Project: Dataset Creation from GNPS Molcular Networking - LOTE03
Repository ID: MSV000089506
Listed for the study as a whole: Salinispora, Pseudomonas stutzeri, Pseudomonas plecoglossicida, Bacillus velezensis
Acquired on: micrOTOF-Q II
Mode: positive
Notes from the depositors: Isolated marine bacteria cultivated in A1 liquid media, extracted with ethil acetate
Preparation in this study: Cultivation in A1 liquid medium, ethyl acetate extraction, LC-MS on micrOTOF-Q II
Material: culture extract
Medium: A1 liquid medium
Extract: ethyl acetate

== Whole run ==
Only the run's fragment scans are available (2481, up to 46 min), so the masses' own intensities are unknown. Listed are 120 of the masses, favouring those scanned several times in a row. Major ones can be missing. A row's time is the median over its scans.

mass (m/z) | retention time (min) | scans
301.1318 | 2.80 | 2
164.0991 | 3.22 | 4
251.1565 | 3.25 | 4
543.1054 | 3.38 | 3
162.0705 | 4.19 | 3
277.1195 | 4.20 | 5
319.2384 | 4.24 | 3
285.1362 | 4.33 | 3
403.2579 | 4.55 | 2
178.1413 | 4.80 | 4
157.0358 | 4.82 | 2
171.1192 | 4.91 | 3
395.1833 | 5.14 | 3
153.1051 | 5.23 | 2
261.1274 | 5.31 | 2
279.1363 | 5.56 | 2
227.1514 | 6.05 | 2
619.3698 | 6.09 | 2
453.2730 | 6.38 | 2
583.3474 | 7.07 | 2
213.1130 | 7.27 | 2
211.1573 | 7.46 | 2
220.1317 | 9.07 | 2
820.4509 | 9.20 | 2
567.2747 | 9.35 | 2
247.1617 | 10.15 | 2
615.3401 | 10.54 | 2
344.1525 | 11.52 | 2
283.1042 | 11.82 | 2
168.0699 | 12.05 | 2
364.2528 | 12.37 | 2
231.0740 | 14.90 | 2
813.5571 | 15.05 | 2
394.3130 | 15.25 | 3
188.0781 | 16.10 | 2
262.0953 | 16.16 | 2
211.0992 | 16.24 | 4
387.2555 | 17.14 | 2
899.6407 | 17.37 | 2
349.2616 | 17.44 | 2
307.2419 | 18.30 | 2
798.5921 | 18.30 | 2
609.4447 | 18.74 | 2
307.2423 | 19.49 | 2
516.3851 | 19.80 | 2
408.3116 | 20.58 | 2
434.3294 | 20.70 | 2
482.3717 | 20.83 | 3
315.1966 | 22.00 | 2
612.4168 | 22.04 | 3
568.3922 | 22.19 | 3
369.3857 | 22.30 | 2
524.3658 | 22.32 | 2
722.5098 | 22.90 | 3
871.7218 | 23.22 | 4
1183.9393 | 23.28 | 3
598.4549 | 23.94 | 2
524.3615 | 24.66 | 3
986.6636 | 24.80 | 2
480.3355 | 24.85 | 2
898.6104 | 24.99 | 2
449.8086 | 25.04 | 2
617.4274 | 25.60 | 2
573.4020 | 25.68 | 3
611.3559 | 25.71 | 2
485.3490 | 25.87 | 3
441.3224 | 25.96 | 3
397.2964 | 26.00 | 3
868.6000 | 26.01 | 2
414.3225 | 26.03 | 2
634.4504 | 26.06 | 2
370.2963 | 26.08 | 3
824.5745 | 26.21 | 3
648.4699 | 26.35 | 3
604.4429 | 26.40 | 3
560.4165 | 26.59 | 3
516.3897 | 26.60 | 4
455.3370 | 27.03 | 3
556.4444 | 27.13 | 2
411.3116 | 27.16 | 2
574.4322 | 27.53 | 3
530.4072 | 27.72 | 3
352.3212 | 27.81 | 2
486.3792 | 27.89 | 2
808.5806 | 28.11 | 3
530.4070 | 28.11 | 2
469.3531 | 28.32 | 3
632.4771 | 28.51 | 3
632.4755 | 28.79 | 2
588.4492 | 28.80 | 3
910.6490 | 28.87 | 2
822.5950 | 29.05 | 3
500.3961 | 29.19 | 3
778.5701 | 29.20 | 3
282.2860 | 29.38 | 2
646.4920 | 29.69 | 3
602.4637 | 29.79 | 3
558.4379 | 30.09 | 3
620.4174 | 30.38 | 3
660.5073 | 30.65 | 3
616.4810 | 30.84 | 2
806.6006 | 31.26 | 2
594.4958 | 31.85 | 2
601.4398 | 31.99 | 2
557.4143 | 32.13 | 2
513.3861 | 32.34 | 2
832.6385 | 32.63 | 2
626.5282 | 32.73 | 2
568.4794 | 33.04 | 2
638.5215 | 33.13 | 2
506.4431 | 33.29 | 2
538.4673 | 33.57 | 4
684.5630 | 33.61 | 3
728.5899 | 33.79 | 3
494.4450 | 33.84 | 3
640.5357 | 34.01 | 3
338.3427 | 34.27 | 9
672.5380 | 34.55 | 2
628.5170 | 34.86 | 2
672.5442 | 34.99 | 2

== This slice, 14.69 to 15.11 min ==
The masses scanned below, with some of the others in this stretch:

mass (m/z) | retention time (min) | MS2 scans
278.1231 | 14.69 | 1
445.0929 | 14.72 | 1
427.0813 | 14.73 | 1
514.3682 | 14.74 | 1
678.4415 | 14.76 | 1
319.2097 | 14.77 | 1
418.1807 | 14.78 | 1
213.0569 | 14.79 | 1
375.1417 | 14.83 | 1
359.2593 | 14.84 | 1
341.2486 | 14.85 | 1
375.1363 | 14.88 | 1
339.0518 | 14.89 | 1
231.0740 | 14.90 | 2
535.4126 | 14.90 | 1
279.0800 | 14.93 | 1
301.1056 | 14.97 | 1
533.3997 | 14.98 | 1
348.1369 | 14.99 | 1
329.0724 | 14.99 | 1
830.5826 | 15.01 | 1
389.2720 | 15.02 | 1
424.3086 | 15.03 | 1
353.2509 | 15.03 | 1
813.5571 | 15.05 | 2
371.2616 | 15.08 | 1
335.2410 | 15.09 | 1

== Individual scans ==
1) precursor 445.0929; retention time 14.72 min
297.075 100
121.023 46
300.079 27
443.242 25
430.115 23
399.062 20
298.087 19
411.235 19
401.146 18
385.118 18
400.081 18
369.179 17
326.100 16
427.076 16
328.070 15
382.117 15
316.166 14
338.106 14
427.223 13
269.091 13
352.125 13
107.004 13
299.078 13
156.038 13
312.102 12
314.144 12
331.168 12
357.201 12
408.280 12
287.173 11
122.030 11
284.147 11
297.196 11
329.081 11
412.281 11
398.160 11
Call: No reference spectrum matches. Formula candidates: C17H21N2O10S+ 0.10.

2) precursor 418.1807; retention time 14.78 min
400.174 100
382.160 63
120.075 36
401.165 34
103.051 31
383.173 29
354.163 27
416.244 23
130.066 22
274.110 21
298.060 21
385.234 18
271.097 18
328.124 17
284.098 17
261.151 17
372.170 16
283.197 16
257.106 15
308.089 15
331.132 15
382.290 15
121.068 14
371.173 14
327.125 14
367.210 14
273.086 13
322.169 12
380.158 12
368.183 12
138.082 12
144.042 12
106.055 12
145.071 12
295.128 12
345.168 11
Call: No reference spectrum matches. Formula candidates: C17H28N3O9+ 0.19. Neutral losses: 2 H2O to 382.160, CH2O2 + H2O to 354.163.

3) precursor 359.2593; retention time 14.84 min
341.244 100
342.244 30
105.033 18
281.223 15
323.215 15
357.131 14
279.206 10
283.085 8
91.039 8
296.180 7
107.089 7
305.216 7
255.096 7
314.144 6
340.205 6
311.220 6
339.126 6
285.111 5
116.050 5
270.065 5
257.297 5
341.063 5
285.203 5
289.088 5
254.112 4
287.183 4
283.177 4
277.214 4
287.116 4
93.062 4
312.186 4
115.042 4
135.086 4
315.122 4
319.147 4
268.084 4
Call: Best ion formula, uncertain: C23H35O3+. Another ion of the same compound would help confirm this. Confidence 0.64.

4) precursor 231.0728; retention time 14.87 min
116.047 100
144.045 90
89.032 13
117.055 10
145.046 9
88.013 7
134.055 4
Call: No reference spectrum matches. Formula candidates: C7H11N4O5+ 0.18.

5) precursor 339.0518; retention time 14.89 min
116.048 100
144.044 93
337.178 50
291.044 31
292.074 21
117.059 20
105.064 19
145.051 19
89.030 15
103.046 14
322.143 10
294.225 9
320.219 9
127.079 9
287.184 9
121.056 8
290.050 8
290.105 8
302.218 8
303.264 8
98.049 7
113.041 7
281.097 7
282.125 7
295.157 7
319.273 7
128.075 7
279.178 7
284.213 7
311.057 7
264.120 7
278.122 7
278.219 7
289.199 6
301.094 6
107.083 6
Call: Peaks explained: 144.044 C9H6NO+, 121.056 C4H7F2N2+, 116.048 C8H6N+. Likely formula C16H10ClF3N2O ([M+H]+, ion C16H11ClF3N2O+). Confidence 0.83.

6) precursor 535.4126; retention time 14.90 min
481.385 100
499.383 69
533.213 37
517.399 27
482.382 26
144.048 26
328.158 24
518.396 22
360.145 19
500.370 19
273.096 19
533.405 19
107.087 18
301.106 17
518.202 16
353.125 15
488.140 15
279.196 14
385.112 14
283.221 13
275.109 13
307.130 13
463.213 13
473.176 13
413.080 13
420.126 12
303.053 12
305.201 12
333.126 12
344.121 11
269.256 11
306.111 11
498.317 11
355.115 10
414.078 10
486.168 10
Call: The ion is C31H55N2O5+. This scan alone may not settle the call. Some main peaks are unassigned, so the spectrum may be mixed.

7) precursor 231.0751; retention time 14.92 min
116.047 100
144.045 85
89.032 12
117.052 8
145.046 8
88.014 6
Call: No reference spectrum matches. Formula candidates: C12H11N2O3+ 0.12.

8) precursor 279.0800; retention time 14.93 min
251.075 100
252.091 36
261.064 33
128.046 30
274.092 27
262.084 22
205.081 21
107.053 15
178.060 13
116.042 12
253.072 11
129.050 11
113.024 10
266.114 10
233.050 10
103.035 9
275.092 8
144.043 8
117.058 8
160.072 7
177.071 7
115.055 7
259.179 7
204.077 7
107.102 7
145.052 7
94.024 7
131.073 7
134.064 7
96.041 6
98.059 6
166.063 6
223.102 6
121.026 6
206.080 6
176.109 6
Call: Best ion formula, uncertain: C16H11N2O3+. This scan alone may not settle the call.

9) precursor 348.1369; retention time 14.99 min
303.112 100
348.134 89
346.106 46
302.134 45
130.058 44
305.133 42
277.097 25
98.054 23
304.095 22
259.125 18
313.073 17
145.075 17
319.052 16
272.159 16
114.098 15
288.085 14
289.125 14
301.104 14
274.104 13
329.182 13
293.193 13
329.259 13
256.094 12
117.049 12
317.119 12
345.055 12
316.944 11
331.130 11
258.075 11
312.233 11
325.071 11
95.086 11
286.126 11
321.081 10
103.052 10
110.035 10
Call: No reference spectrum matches. No confident formula. Neutral losses: CH3NO to 303.112. Fragments with one fitting formula: 95.086 C7H11+.

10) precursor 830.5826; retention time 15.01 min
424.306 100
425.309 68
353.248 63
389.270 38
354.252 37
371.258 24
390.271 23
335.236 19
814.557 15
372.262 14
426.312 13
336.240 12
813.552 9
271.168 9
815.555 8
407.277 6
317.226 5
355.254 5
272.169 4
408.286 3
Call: Best ion formula, uncertain: C48H80NO10+. Another ion of the same compound would help confirm this. Confidence 0.80.

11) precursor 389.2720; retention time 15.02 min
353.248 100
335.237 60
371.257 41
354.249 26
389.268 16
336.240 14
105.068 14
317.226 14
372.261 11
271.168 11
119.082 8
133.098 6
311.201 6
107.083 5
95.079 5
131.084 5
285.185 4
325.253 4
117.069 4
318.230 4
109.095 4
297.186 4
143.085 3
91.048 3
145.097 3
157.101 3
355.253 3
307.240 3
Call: Peaks explained: 371.257 C24H35O3+, 353.248 C24H33O2+, 335.237 C24H31O+. Tentatively 7-Ketodeoxycholic acid, CC(CCC(=O)O)C1CCC2C3C(=O)CC4CC(O)CCC4(C)C3CC(O)C12C (C24H38O5, [M+H-H2O]+). Confidence 0.68. Class: Steroids and steroid derivatives.
Chance of each structure: 68% 7-Ketodeoxycholic acid, CC(CCC(=O)O)C1CCC2C3C(=O)CC4CC(O)CCC4(C)C3CC(O)C12C as [M+H-H2O]+; 4% CC(CCC(=O)O)C1CCC2C3=CCC4CC(O)CCC4(C)C3=CC(O)C21C as [M+H]+; 28% something else

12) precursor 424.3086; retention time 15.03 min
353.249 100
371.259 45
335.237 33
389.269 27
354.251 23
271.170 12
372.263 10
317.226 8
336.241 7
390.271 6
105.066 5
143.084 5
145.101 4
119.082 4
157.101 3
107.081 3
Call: Comes out with scan 11, and the two masses fit one molecule, C24H38O5, as [M+H-H2O]+ there and [M+NH4]+ here. Likely 7-Ketodeoxycholic acid, CC(CCC(=O)O)C1CCC2C3C(=O)CC4CC(O)CCC4(C)C3CC(O)C12C or a close isomer (C24H38O5, [M+NH4]+). Confidence 0.85. Class: Steroids and steroid derivatives.
Chance of each structure for C24H38O5 [M+NH4]+: 47% 7-Ketodeoxycholic acid, CC(CCC(=O)O)C1CCC2C3C(=O)CC4CC(O)CCC4(C)C3CC(O)C12C; 53% something else

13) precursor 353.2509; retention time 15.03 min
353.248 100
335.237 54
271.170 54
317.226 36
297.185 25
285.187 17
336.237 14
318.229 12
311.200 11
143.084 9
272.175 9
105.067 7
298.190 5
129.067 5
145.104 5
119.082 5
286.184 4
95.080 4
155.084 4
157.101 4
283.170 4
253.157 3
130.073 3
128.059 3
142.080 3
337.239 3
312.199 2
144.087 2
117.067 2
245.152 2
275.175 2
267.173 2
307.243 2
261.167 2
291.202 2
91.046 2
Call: The ion is C24H33O2+. Possibly formed in the source. Confidence 0.97.

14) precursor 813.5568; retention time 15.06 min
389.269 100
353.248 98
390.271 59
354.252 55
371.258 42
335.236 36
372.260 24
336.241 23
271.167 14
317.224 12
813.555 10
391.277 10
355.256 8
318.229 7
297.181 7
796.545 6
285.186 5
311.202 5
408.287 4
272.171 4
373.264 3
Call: Comes out with scan 12, and the two masses fit one molecule, C24H38O5, as [M+NH4]+ there and [2M+H]+ here. The ion is then C48H77O10+.

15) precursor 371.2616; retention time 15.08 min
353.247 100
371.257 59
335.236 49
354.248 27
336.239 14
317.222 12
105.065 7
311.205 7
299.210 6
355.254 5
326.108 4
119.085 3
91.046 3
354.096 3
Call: Comes out with scan 12, and the two masses fit one molecule, C24H38O5, as [M+NH4]+ there and [M+H-2H2O]+ here. So this ion is probably C24H35O3+.

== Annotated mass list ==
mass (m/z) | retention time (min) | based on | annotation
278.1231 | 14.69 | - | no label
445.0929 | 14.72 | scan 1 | no label
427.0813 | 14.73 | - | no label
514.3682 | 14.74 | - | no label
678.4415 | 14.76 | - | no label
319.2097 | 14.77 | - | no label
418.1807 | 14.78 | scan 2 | no label
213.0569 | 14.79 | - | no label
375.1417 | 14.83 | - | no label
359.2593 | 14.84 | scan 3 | tentatively C23H35O3+
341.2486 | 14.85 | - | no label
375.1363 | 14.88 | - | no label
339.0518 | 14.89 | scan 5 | probably C16H10ClF3N2O [M+H]+
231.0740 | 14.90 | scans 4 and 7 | no label
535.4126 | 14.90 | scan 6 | probably C31H55N2O5+ (the spectrum may be mixed)
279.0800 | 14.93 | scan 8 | tentatively C16H11N2O3+
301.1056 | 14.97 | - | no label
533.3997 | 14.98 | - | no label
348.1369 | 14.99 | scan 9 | no label
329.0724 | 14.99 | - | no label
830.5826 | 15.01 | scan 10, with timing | probably [2M+NH4]+ of the molecule that gives 424.3086 (likely 7-Ketodeoxycholic acid or an isomer)
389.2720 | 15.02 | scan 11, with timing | probably [M+H-H2O]+ of the molecule that gives 424.3086 (likely 7-Ketodeoxycholic acid or an isomer)
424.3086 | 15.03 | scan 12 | likely 7-Ketodeoxycholic acid or an isomer, C24H38O5 [M+NH4]+
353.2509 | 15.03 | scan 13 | C24H33O2+
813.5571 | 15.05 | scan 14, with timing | probably [2M+H]+ of the molecule that gives 424.3086 (likely 7-Ketodeoxycholic acid or an isomer)
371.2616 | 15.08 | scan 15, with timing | probably [M+H-2H2O]+ of the molecule that gives 424.3086 (likely 7-Ketodeoxycholic acid or an isomer)
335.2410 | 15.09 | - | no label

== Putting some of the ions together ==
- At 15.03 min, 5 masses probably come from one molecule, likely 7-Ketodeoxycholic acid or an isomer (C24H38O5): 424.3086 [M+NH4]+, 389.2720 [M+H-H2O]+, 371.2616 [M+H-2H2O]+, 813.5571 [2M+H]+ and 830.5826 [2M+NH4]+.